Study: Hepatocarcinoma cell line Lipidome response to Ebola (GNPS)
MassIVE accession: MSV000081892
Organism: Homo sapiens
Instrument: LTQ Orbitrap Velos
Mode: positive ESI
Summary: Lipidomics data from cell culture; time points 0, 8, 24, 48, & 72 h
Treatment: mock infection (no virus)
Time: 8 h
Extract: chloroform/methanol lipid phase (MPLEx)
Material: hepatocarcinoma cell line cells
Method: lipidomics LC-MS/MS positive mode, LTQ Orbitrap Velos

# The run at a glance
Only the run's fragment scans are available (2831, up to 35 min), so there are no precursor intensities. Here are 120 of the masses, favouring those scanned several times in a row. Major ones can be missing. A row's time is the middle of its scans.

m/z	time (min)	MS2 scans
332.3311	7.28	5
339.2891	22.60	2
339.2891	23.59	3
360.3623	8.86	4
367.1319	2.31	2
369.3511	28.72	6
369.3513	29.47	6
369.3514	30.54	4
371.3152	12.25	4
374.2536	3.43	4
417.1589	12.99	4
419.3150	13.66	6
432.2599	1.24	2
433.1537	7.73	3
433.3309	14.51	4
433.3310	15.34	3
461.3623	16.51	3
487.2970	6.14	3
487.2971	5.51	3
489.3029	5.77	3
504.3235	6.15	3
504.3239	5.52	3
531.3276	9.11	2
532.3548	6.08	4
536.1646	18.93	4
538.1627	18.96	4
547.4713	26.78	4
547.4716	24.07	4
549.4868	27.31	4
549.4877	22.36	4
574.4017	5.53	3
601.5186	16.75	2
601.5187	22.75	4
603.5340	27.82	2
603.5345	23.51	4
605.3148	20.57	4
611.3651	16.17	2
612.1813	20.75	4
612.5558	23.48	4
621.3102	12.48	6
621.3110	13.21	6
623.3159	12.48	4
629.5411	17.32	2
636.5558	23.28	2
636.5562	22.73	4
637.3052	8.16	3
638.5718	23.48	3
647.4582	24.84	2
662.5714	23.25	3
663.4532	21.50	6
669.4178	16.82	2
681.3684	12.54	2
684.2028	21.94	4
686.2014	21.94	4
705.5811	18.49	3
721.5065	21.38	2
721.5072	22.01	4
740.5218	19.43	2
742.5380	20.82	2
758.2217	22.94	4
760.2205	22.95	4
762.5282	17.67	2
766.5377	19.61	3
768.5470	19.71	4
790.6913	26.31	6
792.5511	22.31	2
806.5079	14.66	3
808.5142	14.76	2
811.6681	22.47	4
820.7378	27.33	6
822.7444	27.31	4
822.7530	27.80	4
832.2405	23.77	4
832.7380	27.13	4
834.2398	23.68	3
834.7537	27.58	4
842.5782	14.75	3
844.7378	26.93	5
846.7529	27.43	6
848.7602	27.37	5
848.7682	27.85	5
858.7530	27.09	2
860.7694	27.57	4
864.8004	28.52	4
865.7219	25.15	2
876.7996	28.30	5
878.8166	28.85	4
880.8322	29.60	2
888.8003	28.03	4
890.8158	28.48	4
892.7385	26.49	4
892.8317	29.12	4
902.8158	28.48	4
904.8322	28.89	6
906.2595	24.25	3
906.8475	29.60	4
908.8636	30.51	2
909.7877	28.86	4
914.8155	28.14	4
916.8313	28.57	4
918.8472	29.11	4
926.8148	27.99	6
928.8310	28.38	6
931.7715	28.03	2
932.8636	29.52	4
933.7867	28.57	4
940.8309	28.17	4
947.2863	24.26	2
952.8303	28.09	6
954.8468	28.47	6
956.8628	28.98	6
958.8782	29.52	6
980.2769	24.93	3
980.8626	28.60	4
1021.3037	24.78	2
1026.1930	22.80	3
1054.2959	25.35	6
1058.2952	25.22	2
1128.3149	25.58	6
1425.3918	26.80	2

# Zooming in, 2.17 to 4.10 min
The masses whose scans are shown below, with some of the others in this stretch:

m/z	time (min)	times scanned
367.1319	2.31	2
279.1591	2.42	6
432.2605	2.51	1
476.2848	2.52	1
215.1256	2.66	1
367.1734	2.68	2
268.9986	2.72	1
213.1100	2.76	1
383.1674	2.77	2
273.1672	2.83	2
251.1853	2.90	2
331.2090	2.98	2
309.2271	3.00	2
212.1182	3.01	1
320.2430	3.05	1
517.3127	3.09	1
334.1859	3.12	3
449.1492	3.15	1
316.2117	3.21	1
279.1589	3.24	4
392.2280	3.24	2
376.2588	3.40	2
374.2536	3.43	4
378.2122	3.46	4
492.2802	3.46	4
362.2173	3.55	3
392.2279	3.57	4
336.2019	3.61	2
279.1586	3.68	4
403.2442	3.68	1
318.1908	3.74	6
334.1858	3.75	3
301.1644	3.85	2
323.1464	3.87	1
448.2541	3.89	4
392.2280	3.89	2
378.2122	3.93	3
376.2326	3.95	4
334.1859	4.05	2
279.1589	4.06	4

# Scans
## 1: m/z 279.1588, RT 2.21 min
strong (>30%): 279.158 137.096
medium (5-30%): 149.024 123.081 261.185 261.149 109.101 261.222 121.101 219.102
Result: Ion formula C16H23O4+; adduct and structure open. (p = 1.00).
Peak formulas, by exact mass:
109.101 C8H13+
121.101 C9H13+
123.081 C8H11O+
137.096 C9H13O+
149.024 C8H5O3+
219.102 C13H15O3+ loss of C3H8O
261.149 C16H21O3+ loss of H2O
279.158 C16H23O4+ (precursor)

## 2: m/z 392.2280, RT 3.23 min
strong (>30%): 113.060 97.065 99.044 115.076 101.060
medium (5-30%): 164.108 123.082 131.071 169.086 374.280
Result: Best ion formula, uncertain: C18H34NO8+. (p = 0.64).
Peak formulas, by exact mass:
97.065 C6H9O+
99.044 C5H7O2+
101.060 C5H9O2+
113.060 C6H9O2+
115.076 C6H11O2+
131.071 C6H11O3+
164.108 C10H14NO+
169.086 C9H13O3+

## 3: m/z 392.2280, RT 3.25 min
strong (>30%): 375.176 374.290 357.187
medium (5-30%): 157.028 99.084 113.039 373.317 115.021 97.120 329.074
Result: Best ion formula, uncertain: C18H34NO8+. A better scan would help confirm this. Much of the strong signal is not assigned to this ion.

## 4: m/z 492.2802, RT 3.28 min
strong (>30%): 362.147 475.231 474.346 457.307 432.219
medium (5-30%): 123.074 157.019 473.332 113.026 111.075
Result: Ion formula C23H42NO10+; adduct and structure open. A better scan would help confirm this. Much of the strong signal is not assigned to this ion.

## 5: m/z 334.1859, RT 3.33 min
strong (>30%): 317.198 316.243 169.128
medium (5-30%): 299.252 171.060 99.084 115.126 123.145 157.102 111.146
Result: Small ions: 157.102 C12H13+. No formula scored well. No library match.

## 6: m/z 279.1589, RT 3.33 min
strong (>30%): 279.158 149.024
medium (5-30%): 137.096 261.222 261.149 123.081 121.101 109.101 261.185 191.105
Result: Ion C16H23O4+, likely [M+H]+ of C16H22O4; structure open. A better scan would help confirm this. (p = 0.78).
Structure candidates for C16H22O4 [M+H]+, most likely first:
Dibutyl phthalate, CCCCOC(=O)c1ccccc1C(=O)OCCCC: 0.11
Octyl hydrogen phthalate, CCCCCCCCOC(=O)c1ccccc1C(=O)O: 0.03
other: 0.86
Peak formulas, by exact mass:
109.101 C8H13+
121.101 C9H13+
123.081 C8H11O+
137.096 C9H13O+
149.024 C8H5O3+
261.149 C16H21O3+ loss of H2O
279.158 C16H23O4+ (precursor)

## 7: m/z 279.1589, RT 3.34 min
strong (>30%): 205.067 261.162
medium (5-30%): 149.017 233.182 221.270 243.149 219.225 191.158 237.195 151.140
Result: Ion formula C16H23O4+; adduct and structure open. A better scan would help confirm this. Much of the strong signal is not assigned to this ion.

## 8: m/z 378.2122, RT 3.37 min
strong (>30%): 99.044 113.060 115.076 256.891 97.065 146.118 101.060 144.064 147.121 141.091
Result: Best ion formula, uncertain: C17H32NO8+. This spectrum alone may not be enough to confirm it. (p = 0.60).
Peak formulas, by exact mass:
97.065 C6H9O+
99.044 C5H7O2+
101.060 C5H9O2+
113.060 C6H9O2+
115.076 C6H11O2+
141.091 C8H13O2+

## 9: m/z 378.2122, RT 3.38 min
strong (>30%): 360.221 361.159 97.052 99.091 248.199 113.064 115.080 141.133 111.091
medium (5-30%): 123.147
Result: Small ions: 99.091 C5H11N2+. No formula scored well. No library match.

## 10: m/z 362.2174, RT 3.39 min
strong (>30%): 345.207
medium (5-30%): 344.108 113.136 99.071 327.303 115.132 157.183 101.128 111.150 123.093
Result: Best ion formula, uncertain: C17H32NO7+. A better scan would help confirm this. Much of the strong signal is not assigned to this ion.

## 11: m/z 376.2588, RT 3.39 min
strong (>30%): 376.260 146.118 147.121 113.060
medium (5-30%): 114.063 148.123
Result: Small ions: 146.118 C7H16NO2+, 113.060 C6H9O2+. No formula scored well. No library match.

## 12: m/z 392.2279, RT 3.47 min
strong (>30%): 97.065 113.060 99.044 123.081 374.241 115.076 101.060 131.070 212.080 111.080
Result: Best ion formula, uncertain: C18H34NO8+. (p = 0.64).
Peak formulas, by exact mass:
97.065 C6H9O+
99.044 C5H7O2+
101.060 C5H9O2+
111.080 C7H11O+
113.060 C6H9O2+
115.076 C6H11O2+
123.081 C8H11O+
131.070 C6H11O3+

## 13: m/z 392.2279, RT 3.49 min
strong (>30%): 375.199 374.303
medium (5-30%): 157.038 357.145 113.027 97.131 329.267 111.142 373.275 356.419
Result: Best ion formula, uncertain: C18H34NO8+. A better scan would help confirm this.

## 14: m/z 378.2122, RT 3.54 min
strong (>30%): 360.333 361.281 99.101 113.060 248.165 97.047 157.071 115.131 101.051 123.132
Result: Small ions: 113.060 C6H9O2+. No formula scored well. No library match.

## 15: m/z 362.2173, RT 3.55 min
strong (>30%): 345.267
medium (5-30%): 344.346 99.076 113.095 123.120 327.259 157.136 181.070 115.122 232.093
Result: Ion formula C17H32NO7+; adduct and structure open. A better scan would help confirm this. Much of the strong signal is not assigned to this ion.

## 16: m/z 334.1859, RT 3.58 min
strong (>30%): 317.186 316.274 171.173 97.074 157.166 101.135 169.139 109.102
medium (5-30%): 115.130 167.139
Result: Ion formula C15H28NO7+; adduct and structure open. A better scan would help confirm this. Much of the strong signal is not assigned to this ion.

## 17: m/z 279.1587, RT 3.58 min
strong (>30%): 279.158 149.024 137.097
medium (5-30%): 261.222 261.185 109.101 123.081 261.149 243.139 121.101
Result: Ion formula C16H23O4+; adduct and structure open. A better scan would help confirm this. (p = 0.98).
Peak formulas, by exact mass:
109.101 C8H13+
121.101 C9H13+
123.081 C8H11O+
137.097 C9H13O+
149.024 C8H5O3+
243.139 C16H19O2+ loss of 2 H2O
261.149 C16H21O3+ loss of H2O
279.158 C16H23O4+ (precursor)

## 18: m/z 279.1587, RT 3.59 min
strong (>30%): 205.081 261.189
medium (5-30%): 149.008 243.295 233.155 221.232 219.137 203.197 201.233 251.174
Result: Ion formula C16H23O4+; adduct and structure open. A better scan would help confirm this. Much of the strong signal is not assigned to this ion.

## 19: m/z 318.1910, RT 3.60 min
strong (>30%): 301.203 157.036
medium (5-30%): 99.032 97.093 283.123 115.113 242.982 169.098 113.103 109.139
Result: Ion formula C15H28NO6+; adduct and structure open. A better scan would help confirm this. Much of the strong signal is not assigned to this ion.

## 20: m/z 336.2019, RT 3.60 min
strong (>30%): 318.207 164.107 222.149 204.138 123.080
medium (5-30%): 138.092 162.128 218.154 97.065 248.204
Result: Best ion formula, uncertain: C15H30NO7+. Another ion of the same compound would help confirm this. (p = 0.55).
Peak formulas, by exact mass:
97.065 C6H9O+
123.080 C8H11O+
138.092 C8H12NO+
162.128 C11H16N+
164.107 C10H14NO+
204.138 C13H18NO+
218.154 C14H20NO+
222.149 C13H20NO2+

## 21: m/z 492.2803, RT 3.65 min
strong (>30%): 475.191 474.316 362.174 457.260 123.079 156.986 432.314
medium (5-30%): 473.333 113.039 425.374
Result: Ion formula C23H42NO10+; adduct and structure open. A better scan would help confirm this. Much of the strong signal is not assigned to this ion.

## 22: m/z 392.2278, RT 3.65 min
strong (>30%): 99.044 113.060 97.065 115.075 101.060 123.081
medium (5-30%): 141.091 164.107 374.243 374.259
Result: Best ion formula, uncertain: C18H34NO8+. (p = 0.64).
Peak formulas, by exact mass:
97.065 C6H9O+
99.044 C5H7O2+
101.060 C5H9O2+
113.060 C6H9O2+
115.075 C6H11O2+
123.081 C8H11O+
141.091 C8H13O2+
164.107 C10H14NO+

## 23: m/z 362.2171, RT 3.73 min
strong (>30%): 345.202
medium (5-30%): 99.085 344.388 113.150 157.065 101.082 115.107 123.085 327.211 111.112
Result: Ion formula C17H32NO7+; adduct and structure open. A better scan would help confirm this. Much of the strong signal is not assigned to this ion.

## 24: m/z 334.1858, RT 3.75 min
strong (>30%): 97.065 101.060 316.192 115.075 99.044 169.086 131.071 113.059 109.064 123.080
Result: Ion C15H28NO7+, likely [M+NH4]+ of C15H24O7; structure open. A better scan would help confirm this. (p = 0.75).
Peak formulas, by exact mass:
97.065 C6H9O+
99.044 C5H7O2+
101.060 C5H9O2+
109.064 C7H9O+
113.059 C6H9O2+
115.075 C6H11O2+
123.080 C8H11O+
131.071 C6H11O3+
169.086 C9H13O3+

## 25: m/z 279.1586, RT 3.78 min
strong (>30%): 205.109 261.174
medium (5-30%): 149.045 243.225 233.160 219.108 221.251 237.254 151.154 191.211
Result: Ion formula C16H23O4+; adduct and structure open. A better scan would help confirm this. Much of the strong signal is not assigned to this ion.

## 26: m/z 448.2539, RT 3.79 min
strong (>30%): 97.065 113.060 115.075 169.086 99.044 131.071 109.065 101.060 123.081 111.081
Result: Best ion formula, uncertain: C21H38NO9+. (p = 0.59).
Peak formulas, by exact mass:
97.065 C6H9O+
99.044 C5H7O2+
101.060 C5H9O2+
109.065 C7H9O+
111.081 C7H11O+
113.060 C6H9O2+
115.075 C6H11O2+
123.081 C8H11O+
131.071 C6H11O3+
169.086 C9H13O3+

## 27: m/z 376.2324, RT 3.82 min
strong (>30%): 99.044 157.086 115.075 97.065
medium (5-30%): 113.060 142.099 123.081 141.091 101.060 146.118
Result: Ranked ion formulas (unconfirmed): C18H34NO7+, score 0.88. If C18H34NO7+: fragment formulas: 157.086 C8H13O3+, 141.091 C8H13O2+, 123.081 C8H11O+, 115.075 C6H11O2+, 113.060 C6H9O2+, 101.060 C5H9O2+, 99.044 C5H7O2+, 97.065 C6H9O+. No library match.

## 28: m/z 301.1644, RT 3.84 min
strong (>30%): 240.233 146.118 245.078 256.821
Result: Best ion formula, uncertain: C15H25O6+. Another ion of the same compound would help confirm this.

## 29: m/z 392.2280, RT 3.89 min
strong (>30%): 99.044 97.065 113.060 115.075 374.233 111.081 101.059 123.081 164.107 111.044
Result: Best ion formula, uncertain: C18H34NO8+. (p = 0.64).
Peak formulas, by exact mass:
97.065 C6H9O+
99.044 C5H7O2+
101.059 C5H9O2+
111.044 C6H7O2+
111.081 C7H11O+
113.060 C6H9O2+
115.075 C6H11O2+
123.081 C8H11O+
164.107 C10H14NO+

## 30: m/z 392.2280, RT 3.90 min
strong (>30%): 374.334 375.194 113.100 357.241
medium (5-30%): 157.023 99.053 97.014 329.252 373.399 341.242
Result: No formula scored well. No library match.

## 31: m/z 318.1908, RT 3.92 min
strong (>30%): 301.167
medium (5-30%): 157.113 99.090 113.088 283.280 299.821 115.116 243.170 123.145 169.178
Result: Best ion formula, uncertain: C15H28NO6+. A better scan would help confirm this.

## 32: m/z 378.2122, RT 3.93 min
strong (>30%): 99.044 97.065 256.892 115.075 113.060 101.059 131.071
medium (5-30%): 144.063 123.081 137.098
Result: Best ion formula, uncertain: C17H32NO8+. This spectrum alone may not be enough to confirm it. (p = 0.62).
Peak formulas, by exact mass:
97.065 C6H9O+
99.044 C5H7O2+
101.059 C5H9O2+
113.060 C6H9O2+
115.075 C6H11O2+
123.081 C8H11O+
131.071 C6H11O3+

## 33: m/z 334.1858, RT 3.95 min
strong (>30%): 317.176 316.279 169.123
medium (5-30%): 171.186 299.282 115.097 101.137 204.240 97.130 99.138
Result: Ion formula C15H28NO7+; adduct and structure open. A better scan would help confirm this. Much of the strong signal is not assigned to this ion.

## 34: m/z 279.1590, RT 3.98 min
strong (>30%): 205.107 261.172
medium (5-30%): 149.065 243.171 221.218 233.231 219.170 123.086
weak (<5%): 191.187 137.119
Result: Ion formula C16H23O4+; adduct and structure open. A better scan would help confirm this. Much of the strong signal is not assigned to this ion.

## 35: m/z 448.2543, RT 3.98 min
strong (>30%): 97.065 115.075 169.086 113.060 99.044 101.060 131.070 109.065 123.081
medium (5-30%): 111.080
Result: Best ion formula, uncertain: C21H38NO9+. (p = 0.59).
Peak formulas, by exact mass:
97.065 C6H9O+
99.044 C5H7O2+
101.060 C5H9O2+
109.065 C7H9O+
111.080 C7H11O+
113.060 C6H9O2+
115.075 C6H11O2+
123.081 C8H11O+
131.070 C6H11O3+
169.086 C9H13O3+

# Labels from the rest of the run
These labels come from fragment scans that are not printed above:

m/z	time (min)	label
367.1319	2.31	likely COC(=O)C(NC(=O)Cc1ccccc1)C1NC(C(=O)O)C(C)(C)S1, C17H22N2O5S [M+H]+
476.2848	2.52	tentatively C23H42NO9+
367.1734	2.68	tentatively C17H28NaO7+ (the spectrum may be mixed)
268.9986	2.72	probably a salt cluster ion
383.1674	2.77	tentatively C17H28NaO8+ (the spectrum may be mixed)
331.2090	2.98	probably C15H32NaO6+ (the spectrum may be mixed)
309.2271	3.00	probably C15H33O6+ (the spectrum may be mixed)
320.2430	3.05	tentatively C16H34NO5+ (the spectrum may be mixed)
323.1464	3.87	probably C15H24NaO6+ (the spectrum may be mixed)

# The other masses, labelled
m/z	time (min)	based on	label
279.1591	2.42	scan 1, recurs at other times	C16H23O4+ (perhaps background, or a peak's tail)
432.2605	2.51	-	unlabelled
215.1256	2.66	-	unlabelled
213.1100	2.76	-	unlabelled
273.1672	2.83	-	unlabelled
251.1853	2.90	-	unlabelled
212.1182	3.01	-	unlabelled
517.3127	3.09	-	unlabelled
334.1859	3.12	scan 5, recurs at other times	unlabelled (perhaps background, or a peak's tail)
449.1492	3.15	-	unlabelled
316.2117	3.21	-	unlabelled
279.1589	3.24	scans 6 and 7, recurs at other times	probably C16H22O4 [M+H]+ (perhaps background, or a peak's tail)
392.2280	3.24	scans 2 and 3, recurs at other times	tentatively C18H34NO8+ (perhaps background, or a peak's tail)
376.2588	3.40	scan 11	unlabelled
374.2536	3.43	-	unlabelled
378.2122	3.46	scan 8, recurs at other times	tentatively C17H32NO8+ (perhaps background, or a peak's tail)
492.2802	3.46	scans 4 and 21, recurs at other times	probably C23H42NO10+ (the spectrum may be mixed) (perhaps background, or a peak's tail)
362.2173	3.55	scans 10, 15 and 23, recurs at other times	tentatively C17H32NO7+ (the spectrum may be mixed) (perhaps background, or a peak's tail)
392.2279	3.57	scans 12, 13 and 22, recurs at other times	tentatively C18H34NO8+ (perhaps background, or a peak's tail)
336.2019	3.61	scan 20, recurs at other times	tentatively C15H30NO7+ (perhaps background, or a peak's tail)
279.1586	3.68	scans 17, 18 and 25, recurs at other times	probably C16H23O4+ (perhaps background, or a peak's tail)
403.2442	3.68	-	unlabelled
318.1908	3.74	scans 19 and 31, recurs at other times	probably C15H28NO6+ (the spectrum may be mixed) (perhaps background, or a peak's tail)
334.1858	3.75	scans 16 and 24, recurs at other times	probably C15H24O7 [M+NH4]+ (perhaps background, or a peak's tail)
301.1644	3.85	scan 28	tentatively C15H25O6+
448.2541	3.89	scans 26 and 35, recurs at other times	tentatively C21H38NO9+ (perhaps background, or a peak's tail)
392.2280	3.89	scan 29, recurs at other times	tentatively C18H34NO8+ (perhaps background, or a peak's tail)
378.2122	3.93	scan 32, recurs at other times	tentatively C17H32NO8+ (perhaps background, or a peak's tail)
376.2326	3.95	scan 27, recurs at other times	unlabelled (perhaps background, or a peak's tail)
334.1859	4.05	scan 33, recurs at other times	probably C15H28NO7+ (the spectrum may be mixed) (perhaps background, or a peak's tail)
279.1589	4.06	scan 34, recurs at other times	probably C16H23O4+ (the spectrum may be mixed) (perhaps background, or a peak's tail)